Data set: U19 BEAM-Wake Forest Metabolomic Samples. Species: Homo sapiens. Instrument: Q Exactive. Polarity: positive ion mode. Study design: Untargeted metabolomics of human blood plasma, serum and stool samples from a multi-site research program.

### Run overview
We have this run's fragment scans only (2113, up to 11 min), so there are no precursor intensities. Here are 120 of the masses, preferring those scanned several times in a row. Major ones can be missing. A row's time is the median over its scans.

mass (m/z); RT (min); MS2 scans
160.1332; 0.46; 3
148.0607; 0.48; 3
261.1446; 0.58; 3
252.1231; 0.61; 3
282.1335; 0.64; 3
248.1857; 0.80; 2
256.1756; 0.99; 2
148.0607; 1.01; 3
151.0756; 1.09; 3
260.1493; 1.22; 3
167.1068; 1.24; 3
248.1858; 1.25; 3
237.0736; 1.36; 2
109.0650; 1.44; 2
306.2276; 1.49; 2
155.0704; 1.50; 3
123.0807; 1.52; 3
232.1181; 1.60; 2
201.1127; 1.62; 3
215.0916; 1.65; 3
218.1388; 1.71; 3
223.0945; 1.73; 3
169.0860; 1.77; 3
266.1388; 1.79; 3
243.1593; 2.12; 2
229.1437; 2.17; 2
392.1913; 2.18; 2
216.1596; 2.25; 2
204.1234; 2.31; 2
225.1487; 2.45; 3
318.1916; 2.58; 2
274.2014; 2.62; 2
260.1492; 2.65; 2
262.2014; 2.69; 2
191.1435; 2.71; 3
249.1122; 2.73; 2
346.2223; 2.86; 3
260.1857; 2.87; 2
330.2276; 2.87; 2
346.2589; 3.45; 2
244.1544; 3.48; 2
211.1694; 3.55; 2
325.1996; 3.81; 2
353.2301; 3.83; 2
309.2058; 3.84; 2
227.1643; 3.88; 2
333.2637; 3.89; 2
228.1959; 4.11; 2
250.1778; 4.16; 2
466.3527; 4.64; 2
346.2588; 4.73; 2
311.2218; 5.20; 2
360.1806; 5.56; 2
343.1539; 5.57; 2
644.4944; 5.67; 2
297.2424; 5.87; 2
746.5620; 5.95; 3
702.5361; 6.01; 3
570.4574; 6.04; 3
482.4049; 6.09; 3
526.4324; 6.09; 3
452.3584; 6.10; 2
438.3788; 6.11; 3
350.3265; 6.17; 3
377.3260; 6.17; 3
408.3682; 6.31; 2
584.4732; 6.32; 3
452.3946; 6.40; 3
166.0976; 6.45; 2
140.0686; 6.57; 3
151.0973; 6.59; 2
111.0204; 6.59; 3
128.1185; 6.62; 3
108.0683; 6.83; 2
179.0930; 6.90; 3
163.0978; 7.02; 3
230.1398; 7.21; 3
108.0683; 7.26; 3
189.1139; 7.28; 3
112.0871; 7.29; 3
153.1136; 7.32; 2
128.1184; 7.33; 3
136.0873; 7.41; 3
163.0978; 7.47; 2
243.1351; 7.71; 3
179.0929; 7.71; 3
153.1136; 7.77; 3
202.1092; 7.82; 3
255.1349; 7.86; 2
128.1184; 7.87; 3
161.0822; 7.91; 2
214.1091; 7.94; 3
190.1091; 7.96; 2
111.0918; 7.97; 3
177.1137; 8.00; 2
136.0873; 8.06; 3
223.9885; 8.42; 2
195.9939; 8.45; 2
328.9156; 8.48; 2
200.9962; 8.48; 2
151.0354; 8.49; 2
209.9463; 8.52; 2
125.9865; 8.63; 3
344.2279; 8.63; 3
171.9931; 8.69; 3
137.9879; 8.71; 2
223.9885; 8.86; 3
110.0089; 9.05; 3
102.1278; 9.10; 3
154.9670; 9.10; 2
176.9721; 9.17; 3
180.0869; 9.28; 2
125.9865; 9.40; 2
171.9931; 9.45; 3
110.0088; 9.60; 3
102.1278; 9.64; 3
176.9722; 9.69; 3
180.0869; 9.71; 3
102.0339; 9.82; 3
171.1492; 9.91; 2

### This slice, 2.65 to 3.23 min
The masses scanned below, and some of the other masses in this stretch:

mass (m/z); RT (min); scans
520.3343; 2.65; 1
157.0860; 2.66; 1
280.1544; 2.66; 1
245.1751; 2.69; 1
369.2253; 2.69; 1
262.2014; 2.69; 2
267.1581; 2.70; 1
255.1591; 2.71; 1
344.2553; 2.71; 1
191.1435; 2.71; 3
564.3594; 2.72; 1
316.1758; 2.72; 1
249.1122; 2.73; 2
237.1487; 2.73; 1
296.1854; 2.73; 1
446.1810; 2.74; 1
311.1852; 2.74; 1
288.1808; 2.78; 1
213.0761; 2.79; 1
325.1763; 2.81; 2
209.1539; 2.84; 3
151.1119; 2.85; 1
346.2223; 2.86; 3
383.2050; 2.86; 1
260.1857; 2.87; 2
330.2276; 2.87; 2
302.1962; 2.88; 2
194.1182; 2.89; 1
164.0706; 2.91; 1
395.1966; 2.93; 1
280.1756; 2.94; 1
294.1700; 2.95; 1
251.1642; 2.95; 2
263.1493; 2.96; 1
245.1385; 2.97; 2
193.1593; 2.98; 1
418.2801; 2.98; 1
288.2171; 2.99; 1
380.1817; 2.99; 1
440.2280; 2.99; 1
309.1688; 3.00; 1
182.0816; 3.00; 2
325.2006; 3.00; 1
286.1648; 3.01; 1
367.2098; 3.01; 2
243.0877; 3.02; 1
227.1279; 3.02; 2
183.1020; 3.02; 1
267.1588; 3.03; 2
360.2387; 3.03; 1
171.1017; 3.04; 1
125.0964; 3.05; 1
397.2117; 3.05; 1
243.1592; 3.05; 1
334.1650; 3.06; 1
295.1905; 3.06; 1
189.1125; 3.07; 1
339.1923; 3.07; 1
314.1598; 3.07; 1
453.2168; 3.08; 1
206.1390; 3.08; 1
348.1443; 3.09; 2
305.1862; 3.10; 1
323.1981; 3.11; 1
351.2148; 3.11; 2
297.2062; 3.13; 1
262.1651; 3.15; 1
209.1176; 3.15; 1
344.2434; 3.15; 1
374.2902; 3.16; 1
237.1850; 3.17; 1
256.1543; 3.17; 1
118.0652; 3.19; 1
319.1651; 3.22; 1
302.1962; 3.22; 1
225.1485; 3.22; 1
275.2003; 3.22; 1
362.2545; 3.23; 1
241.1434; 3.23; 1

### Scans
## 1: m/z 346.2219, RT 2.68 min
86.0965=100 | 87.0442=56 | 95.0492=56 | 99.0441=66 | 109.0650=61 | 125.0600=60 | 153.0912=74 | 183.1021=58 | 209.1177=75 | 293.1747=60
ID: Ion formula probably C17H32NO6+. Estimated probability 0.81.
Peak assignments:
  293.1747: C17H25O4+ loss of 2 H2O + NH3
  183.1021: C10H15O3+
  153.0912: C9H13O2+
  125.0600: C7H9O2+
  109.0650: C7H9O+
  99.0441: C5H7O2+
  95.0492: C6H7O+
  87.0442: C4H7O2+

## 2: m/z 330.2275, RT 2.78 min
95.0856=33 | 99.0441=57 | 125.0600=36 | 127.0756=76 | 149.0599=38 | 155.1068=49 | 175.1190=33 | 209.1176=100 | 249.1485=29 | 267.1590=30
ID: Ion formula probably C17H32NO5+. Estimated probability 0.79.
Peak assignments:
  267.1590: C15H23O4+
  249.1485: C15H21O3+
  155.1068: C9H15O2+
  149.0599: C9H9O2+
  127.0756: C7H11O2+
  125.0600: C7H9O2+
  99.0441: C5H7O2+
  95.0856: C7H11+

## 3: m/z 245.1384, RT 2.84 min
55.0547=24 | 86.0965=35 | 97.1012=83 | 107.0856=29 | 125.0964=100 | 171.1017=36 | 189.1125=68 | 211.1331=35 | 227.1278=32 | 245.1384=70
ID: Neutral losses: H2O to 227.1278. Fragments with one fitting formula: 171.1017 C9H15O3+, 125.0964 C8H13O+, 107.0856 C8H11+, 97.1012 C7H13+, 86.0965 C5H12N+, 55.0547 C4H7+. Formula: undetermined. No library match.

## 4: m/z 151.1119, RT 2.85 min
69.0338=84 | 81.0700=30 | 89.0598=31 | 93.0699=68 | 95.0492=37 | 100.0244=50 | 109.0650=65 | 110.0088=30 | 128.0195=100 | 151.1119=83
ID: Composition C10H15O+; not identified further. Estimated probability 0.94.
Peak assignments:
  151.1119: precursor
  109.0650: C7H9O+ loss of C3H6
  95.0492: C6H7O+ loss of C4H8
  93.0699: C7H9+ loss of C3H6O
  81.0700: C6H9+ loss of C4H6O
  69.0338: C4H5O+ loss of C6H10

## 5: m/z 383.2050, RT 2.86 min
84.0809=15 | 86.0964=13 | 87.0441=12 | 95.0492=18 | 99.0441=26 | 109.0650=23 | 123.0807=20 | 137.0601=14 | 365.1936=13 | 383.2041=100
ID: Neutral losses: H2O to 365.1936. Fragments with one fitting formula: 137.0601 C8H9O2+, 123.0807 C8H11O+, 109.0650 C7H9O+, 99.0441 C5H7O2+, 95.0492 C6H7O+, 87.0441 C4H7O2+, 86.0964 C5H12N+, 84.0809 C5H10N+. Formula: undetermined. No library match.

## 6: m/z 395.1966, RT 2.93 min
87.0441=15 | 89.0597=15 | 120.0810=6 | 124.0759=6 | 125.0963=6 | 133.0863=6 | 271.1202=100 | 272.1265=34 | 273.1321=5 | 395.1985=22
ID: Ion formula probably C23H27N2O4+. Estimated probability 0.81.
Peak assignments:
  395.1985: precursor
  271.1202: C16H17NO3+•
  125.0963: C8H13O+
  124.0759: C7H10NO+
  120.0810: C8H10N+
  87.0441: C4H7O2+

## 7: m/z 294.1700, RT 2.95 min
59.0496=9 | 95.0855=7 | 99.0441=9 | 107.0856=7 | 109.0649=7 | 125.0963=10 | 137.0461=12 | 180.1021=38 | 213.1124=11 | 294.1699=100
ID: Ion formula probably C16H24NO4+. Estimated probability 0.83.
Peak assignments:
  294.1699: precursor
  213.1124: C11H17O4+ loss of C5H7N
  180.1021: C10H14NO2+
  125.0963: C8H13O+
  109.0649: C7H9O+
  107.0856: C8H11+
  99.0441: C5H7O2+
  95.0855: C7H11+
  59.0496: C3H7O+

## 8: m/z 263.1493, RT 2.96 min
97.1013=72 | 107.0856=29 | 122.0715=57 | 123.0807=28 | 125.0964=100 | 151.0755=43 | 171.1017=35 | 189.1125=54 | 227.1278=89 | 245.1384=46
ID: A weak lead: MG 9:1;O2, C12H22O6, [M+H]+. Estimated probability 0.51.
Peak assignments:
  245.1384: C12H21O5+ loss of H2O
  227.1278: C12H19O4+ loss of 2 H2O
  189.1125: C9H17O4+ loss of C3H6O2
  171.1017: C9H15O3+ loss of C3H8O3
  151.0755: C9H11O2+
  125.0964: C8H13O+
  123.0807: C8H11O+
  107.0856: C8H11+
  97.1013: C7H13+

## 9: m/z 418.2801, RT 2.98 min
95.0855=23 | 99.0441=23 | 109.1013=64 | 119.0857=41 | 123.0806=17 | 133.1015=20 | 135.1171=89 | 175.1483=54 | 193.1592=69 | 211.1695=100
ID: C21H40NO7+; most likely C21H36O7 as [M+NH4]+. No structure assigned. Estimated probability 0.88.
Peak assignments:
  211.1695: C13H23O2+
  193.1592: C13H21O+
  175.1483: C13H19+
  135.1171: C10H15+
  133.1015: C10H13+
  123.0806: C8H11O+
  119.0857: C9H11+
  109.1013: C8H13+
  99.0441: C5H7O2+
  95.0855: C7H11+

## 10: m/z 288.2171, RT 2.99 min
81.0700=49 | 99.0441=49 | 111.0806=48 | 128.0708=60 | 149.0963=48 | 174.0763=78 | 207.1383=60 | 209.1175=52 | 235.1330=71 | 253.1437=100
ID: Ion formula probably C15H30NO4+. This scan alone may not settle the call. Estimated probability 0.81.
Peak assignments:
  207.1383: C13H19O2+
  174.0763: C7H12NO4+
  149.0963: C10H13O+
  128.0708: C6H10NO2+
  111.0806: C7H11O+
  99.0441: C5H7O2+
  81.0700: C6H9+

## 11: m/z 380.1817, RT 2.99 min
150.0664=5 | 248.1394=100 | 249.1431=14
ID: Ion formula probably C18H26N3O6+. Estimated probability 0.50.
Chance of each structure for C18H25N3O6 [M+H]+:
  CCCCCC(=O)Cc1cnc2ccn(C3OC(CO)C(O)C3O)c(=O)n12 (35%)
  not listed (65%)
Peak assignments:
  248.1394: C13H18N3O2+
  150.0664: C7H8N3O+

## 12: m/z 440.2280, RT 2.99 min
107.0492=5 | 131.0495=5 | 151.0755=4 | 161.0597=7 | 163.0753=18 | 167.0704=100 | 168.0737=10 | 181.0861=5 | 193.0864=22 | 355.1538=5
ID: [M+NH4]+ of C22H30O8; best candidate, uncertain: 5,5'-Dimethoxysecoisolariciresinol, COc1cc(CC(CO)C(CO)Cc2cc(OC)c(O)c(OC)c2)cc(OC)c1O. Estimated probability 0.53. Likely class: Dibenzylbutane lignans.
Chance of each structure for C22H30O8 [M+NH4]+:
  5,5'-Dimethoxysecoisolariciresinol, COc1cc(CC(CO)C(CO)Cc2cc(OC)c(O)c(OC)c2)cc(OC)c1O (53%)
  not listed (47%)
Peak assignments:
  355.1538: C21H23O5+
  193.0864: C11H13O3+
  181.0861: C10H13O3+
  167.0704: C9H11O3+
  163.0753: C10H11O2+
  161.0597: C10H9O2+
  151.0755: C9H11O2+
  131.0495: C9H7O+
  107.0492: C7H7O+

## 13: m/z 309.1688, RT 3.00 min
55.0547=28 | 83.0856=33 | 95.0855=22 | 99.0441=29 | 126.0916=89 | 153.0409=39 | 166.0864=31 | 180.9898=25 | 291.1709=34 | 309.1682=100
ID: Fragments with one fitting formula: 126.0916 C7H12NO+, 99.0441 C5H7O2+, 95.0855 C7H11+, 83.0856 C6H11+, 55.0547 C4H7+. Formula: undetermined. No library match.

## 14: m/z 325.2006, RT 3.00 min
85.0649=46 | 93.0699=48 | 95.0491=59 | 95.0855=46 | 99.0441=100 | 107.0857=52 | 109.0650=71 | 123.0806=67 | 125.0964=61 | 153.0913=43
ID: C18H29O5+; most likely C18H28O5 as [M+H]+. No structure assigned. Estimated probability 0.83.
Peak assignments:
  153.0913: C9H13O2+
  125.0964: C8H13O+
  123.0806: C8H11O+
  109.0650: C7H9O+
  107.0857: C8H11+
  99.0441: C5H7O2+
  95.0855: C7H11+
  95.0491: C6H7O+
  93.0699: C7H9+
  85.0649: C5H9O+

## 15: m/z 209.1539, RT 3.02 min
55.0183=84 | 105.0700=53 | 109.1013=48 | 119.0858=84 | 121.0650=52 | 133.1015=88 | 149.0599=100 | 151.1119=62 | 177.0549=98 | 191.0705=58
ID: Composition C13H21O2+; not identified further. Estimated probability 1.00.
Peak assignments:
  151.1119: C10H15O+ loss of C3H6O
  133.1015: C10H13+ loss of C3H8O2
  121.0650: C8H9O+ loss of C5H12O
  119.0858: C9H11+ loss of C4H10O2
  109.1013: C8H13+
  105.0700: C8H9+
  55.0183: C3H3O+

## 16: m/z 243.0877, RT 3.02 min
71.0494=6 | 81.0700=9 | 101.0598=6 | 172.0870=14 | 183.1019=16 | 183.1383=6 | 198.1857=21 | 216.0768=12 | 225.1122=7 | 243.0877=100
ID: Composition C12H11N4O2+; not identified further.

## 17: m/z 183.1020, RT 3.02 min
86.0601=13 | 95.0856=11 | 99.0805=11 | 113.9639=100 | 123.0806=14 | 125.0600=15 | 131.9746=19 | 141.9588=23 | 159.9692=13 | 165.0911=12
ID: C10H15O3+; most likely C10H14O3 as [M+H]+. No structure assigned. Much of the strong signal is not assigned to this ion.

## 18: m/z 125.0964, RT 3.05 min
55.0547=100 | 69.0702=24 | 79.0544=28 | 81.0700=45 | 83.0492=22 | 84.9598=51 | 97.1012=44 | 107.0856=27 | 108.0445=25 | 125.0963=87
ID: C8H13O+; most likely C8H12O as [M+H]+. No structure assigned. Estimated probability 0.78.
Peak assignments:
  125.0963: precursor
  107.0856: C8H11+ loss of H2O
  97.1012: C7H13+ loss of CO
  83.0492: C5H7O+ loss of C3H6
  81.0700: C6H9+ loss of C2H4O
  79.0544: C6H7+ loss of C2H6O
  69.0702: C5H9+ loss of C3H4O
  55.0547: C4H7+ loss of C4H6O

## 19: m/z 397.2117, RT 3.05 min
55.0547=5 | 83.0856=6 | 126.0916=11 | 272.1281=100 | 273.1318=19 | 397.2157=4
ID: Ion formula probably C23H29N2O4+. Estimated probability 0.67.
Peak assignments:
  397.2157: precursor
  272.1281: C16H18NO3+
  126.0916: C7H12NO+
  83.0856: C6H11+
  55.0547: C4H7+

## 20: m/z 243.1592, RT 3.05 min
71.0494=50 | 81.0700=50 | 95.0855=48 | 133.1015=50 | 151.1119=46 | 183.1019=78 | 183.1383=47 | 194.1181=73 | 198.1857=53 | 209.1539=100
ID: C13H23O4+; most likely C13H22O4 as [M+H]+. No structure assigned. Estimated probability 0.79.
Peak assignments:
  183.1383: C11H19O2+ loss of C2H4O2
  183.1019: C10H15O3+ loss of C3H8O
  151.1119: C10H15O+ loss of C3H8O3
  133.1015: C10H13+
  95.0855: C7H11+
  81.0700: C6H9+
  71.0494: C4H7O+

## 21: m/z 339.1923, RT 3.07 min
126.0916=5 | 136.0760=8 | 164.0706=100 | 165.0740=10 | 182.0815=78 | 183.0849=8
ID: Fragments with one fitting formula: 136.0760 C8H10NO+. Formula candidates: C17H27N2O5+ 0.27. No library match.

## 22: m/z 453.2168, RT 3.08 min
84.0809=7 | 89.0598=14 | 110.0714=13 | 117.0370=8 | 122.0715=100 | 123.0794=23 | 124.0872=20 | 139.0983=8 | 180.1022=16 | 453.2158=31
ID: Fragments with one fitting formula: 139.0983 C6H11N4+, 124.0872 C6H10N3+, 122.0715 C6H8N3+, 110.0714 C5H8N3+, 89.0598 C4H9O2+, 84.0809 C5H10N+. Formula candidates: C21H33N4O5S+ 0.42. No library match.

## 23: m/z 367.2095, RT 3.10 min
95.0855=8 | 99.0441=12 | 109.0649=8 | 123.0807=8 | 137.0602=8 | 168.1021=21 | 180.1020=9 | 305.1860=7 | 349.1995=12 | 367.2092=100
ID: Ion formula probably C18H32NaO6+. This scan alone may not settle the call. Estimated probability 0.75.
Peak assignments:
  367.2092: precursor
  349.1995: C18H30NaO5+ loss of H2O
  137.0602: C8H9O2+
  123.0807: C8H11O+
  109.0649: C7H9O+
  99.0441: C5H7O2+
  95.0855: C7H11+

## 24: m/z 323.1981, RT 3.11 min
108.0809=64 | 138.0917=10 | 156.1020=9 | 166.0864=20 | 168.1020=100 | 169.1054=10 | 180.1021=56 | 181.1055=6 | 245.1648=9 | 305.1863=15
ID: Ion formula probably C17H27N2O4+. Estimated probability 0.64.
Peak assignments:
  305.1863: C17H25N2O3+ loss of H2O
  245.1648: C15H21N2O+ loss of C2H6O3
  180.1021: C10H14NO2+
  168.1020: C9H14NO2+
  166.0864: C9H12NO2+
  156.1020: C8H14NO2+
  138.0917: C8H12NO+
  108.0809: C7H10N+

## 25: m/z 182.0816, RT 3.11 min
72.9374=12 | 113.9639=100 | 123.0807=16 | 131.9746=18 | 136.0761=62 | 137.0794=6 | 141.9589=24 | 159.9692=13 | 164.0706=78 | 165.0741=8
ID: C9H12NO3+; most likely C9H11NO3 as [M+H]+. No structure assigned. Much of the strong signal is not assigned to this ion.

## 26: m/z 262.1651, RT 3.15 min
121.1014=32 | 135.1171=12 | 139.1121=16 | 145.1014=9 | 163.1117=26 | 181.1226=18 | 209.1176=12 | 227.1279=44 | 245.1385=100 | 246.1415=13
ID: Composition C12H24NO5+; not identified further. Estimated probability 1.00.
Peak assignments:
  245.1385: C12H21O5+ loss of NH3
  227.1279: C12H19O4+ loss of H2O + NH3
  209.1176: C12H17O3+ loss of 2 H2O + NH3
  181.1226: C11H17O2+
  163.1117: C11H15O+
  145.1014: C11H13+
  139.1121: C9H15O+
  135.1171: C10H15+
  121.1014: C9H13+

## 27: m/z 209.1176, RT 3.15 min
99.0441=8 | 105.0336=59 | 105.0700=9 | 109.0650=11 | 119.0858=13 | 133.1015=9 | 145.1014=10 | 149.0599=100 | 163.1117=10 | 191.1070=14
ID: Composition C12H17O3+; not identified further. Estimated probability 1.00.
Peak assignments:
  191.1070: C12H15O2+ loss of H2O
  163.1117: C11H15O+ loss of CH2O2
  149.0599: C9H9O2+ loss of C3H8O
  145.1014: C11H13+ loss of CH2O2 + H2O
  133.1015: C10H13+ loss of C2H4O3
  119.0858: C9H11+ loss of C3H6O3
  109.0650: C7H9O+
  105.0700: C8H9+
  105.0336: C7H5O+
  99.0441: C5H7O2+

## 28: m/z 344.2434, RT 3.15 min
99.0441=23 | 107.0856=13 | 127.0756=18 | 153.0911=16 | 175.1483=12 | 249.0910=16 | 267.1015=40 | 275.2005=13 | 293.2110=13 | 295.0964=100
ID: Composition C18H34NO5+; not identified further. Another ion of the same compound would help confirm this. Much of the strong signal is not assigned to this ion.

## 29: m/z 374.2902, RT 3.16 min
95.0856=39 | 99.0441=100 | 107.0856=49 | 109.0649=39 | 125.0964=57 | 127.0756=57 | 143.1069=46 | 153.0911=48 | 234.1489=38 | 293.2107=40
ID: C20H40NO5+; most likely C20H36O5 as [M+NH4]+. No structure assigned. Estimated probability 0.85.
Peak assignments:
  293.2107: C18H29O3+
  153.0911: C9H13O2+
  143.1069: C8H15O2+
  127.0756: C7H11O2+
  125.0964: C8H13O+
  109.0649: C7H9O+
  107.0856: C8H11+
  99.0441: C5H7O2+
  95.0856: C7H11+

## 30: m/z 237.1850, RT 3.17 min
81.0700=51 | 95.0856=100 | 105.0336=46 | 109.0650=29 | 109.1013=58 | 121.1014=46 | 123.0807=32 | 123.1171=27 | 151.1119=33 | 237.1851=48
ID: C15H25O2+; most likely C15H24O2 as [M+H]+. No structure assigned. Estimated probability 0.94.
Chance of each structure for C15H24O2 [M+H]+:
  CC(C=CC1(O)C(C)=CCCC1(C)C)=CCO (4%)
  3,7,11-trimethyldodeca-2,4,6,11-tetraene-1,10-diol, C=C(C)C(O)CCC(C)=CC=CC(C)=CCO (4%)
  CC(C=CC1C(C)=CC(O)CC1(C)C)=CCO (3%)
  not listed (89%)
Peak assignments:
  237.1851: precursor
  151.1119: C10H15O+ loss of C5H10O
  123.1171: C9H15+
  123.0807: C8H11O+
  121.1014: C9H13+
  109.1013: C8H13+
  109.0650: C7H9O+
  105.0336: C7H5O+
  95.0856: C7H11+
  81.0700: C6H9+

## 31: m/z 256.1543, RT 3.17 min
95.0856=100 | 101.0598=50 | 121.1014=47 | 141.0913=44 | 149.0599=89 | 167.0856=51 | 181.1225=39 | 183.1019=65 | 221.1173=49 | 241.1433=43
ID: Composition C13H22NO4+; not identified further. Estimated probability 0.98. Likely class: Benzene and substituted derivatives.
Peak assignments:
  221.1173: C13H17O3+ loss of H2O + NH3
  183.1019: C10H15O3+ loss of C3H7NO
  181.1225: C11H17O2+ loss of C2H5NO2
  167.0856: C13H11+
  141.0913: C8H13O2+
  121.1014: C9H13+
  101.0598: C5H9O2+
  95.0856: C7H11+

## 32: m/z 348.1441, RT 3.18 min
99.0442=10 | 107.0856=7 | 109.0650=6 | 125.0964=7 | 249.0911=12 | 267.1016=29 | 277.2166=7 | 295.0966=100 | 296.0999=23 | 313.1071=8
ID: C18H22NO6+; most likely C18H18O6 as [M+NH4]+. No structure assigned. Estimated probability 0.95.
Chance of each structure for C18H18O6 [M+NH4]+:
  O=C(O)CCc1ccc(O)c(-c2cc(CCC(=O)O)ccc2O)c1 (20%)
  2,2-bis(3-hydroxyphenyl)hexanedioic acid, O=C(O)CCCC(C(=O)O)(c1cccc(O)c1)c1cccc(O)c1 (5%)
  not listed (75%)
Peak assignments:
  313.1071: C18H17O5+ loss of H2O + NH3
  295.0966: C18H15O4+ loss of 2 H2O + NH3
  267.1016: C17H15O3+
  249.0911: C17H13O2+
  125.0964: C8H13O+
  109.0650: C7H9O+
  107.0856: C8H11+
  99.0442: C5H7O2+

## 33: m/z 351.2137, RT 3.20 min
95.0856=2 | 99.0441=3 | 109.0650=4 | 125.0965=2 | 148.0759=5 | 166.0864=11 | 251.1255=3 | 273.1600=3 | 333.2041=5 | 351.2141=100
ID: Ion formula probably C18H32NaO5+. Estimated probability 0.63.
Peak assignments:
  351.2141: precursor
  333.2041: C18H30NaO4+ loss of H2O
  251.1255: C12H20NaO4+
  125.0965: C8H13O+
  109.0650: C7H9O+
  99.0441: C5H7O2+
  95.0856: C7H11+

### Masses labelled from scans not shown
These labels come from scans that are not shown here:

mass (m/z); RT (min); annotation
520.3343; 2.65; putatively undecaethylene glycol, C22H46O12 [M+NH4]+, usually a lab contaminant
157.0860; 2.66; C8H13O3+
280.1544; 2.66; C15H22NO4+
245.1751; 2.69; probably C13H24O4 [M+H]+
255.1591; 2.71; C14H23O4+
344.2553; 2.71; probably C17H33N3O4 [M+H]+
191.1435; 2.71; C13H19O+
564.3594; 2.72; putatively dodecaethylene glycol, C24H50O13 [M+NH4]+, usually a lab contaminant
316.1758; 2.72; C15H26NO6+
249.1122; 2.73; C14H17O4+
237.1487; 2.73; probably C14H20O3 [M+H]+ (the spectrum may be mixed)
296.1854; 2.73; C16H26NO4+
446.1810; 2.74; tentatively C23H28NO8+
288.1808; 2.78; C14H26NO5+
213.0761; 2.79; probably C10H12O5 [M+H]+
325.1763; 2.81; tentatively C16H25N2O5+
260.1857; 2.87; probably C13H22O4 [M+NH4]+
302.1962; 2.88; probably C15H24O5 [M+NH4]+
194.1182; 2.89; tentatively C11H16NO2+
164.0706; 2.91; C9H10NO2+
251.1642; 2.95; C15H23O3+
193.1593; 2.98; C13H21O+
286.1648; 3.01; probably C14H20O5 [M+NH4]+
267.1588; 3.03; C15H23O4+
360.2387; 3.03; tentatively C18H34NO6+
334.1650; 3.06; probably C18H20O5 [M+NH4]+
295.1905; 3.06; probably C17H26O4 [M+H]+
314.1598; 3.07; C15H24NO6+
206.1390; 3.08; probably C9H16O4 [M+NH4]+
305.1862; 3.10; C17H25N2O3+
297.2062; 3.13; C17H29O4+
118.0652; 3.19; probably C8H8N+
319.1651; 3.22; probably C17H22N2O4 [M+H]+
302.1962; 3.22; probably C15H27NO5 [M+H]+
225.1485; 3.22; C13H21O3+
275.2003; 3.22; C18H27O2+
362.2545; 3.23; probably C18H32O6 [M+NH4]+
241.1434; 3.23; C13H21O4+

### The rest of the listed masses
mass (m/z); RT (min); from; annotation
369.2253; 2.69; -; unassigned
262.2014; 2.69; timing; probably [M+NH4]+ of the molecule that gives 245.1751 (C13H24O4)
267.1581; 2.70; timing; probably [M+Na]+ of the molecule that gives 245.1751 (C13H24O4)
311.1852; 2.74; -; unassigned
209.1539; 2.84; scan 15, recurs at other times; C13H21O2+ (perhaps background, or a peak's tail)
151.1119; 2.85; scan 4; C10H15O+
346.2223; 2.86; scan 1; tentatively C17H32NO6+
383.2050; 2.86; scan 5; unassigned
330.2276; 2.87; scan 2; tentatively C17H32NO5+
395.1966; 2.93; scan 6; tentatively C23H27N2O4+
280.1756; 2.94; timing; probably [M+NH4]+ of the molecule that gives 263.1493 (tentatively MG 9:1;O2)
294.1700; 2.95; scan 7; tentatively C16H24NO4+
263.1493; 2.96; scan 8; tentatively MG 9:1;O2, C12H22O6 [M+H]+
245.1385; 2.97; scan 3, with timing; probably [M+H-H2O]+ of the molecule that gives 263.1493 (tentatively MG 9:1;O2)
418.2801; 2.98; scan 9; probably C21H36O7 [M+NH4]+
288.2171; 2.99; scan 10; tentatively C15H30NO4+
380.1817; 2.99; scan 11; tentatively C18H26N3O6+
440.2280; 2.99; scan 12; tentatively 5,5'-Dimethoxysecoisolariciresinol, C22H30O8 [M+NH4]+
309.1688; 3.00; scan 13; unassigned
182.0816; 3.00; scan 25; probably C9H11NO3 [M+H]+ (the spectrum may be mixed)
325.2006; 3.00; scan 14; probably C18H28O5 [M+H]+
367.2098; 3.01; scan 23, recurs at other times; tentatively C18H32NaO6+ (perhaps background, or a peak's tail)
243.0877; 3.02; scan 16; probably C12H11N4O2+
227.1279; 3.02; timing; probably [M+H-2H2O]+ of the molecule that gives 263.1493 (tentatively MG 9:1;O2)
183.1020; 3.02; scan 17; probably C10H14O3 [M+H]+ (the spectrum may be mixed)
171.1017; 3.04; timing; probably [M+H-H2O]+ of the molecule that gives 206.1390 (C9H16O4)
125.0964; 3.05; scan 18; probably C8H12O [M+H]+
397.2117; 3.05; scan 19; tentatively C23H29N2O4+
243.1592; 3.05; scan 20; probably C13H22O4 [M+H]+
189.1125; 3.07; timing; probably [M+H]+ of the molecule that gives 206.1390 (C9H16O4)
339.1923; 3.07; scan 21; unassigned
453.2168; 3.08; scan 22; unassigned
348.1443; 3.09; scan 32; probably C18H18O6 [M+NH4]+
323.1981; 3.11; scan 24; tentatively C17H27N2O4+
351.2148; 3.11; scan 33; tentatively C18H32NaO5+
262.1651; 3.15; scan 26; C12H24NO5+
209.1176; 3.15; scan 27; C12H17O3+
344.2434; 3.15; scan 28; probably C18H34NO5+ (the spectrum may be mixed)
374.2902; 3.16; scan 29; probably C20H36O5 [M+NH4]+
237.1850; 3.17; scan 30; probably C15H24O2 [M+H]+
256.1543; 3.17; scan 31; C13H22NO4+

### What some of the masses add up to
- At 2.69 min, 3 masses probably come from one molecule, C13H24O4: 245.1751 [M+H]+, 267.1581 [M+Na]+ and 262.2014 [M+NH4]+.
- At 2.96 min, 4 masses probably come from one molecule, tentatively MG 9:1;O2 (C12H22O6): 263.1493 [M+H]+, 280.1756 [M+NH4]+, 245.1385 [M+H-H2O]+ and 227.1279 [M+H-2H2O]+.
- At 3.08 min, 3 masses probably come from one molecule, C9H16O4: 206.1390 [M+NH4]+, 189.1125 [M+H]+ and 171.1017 [M+H-H2O]+.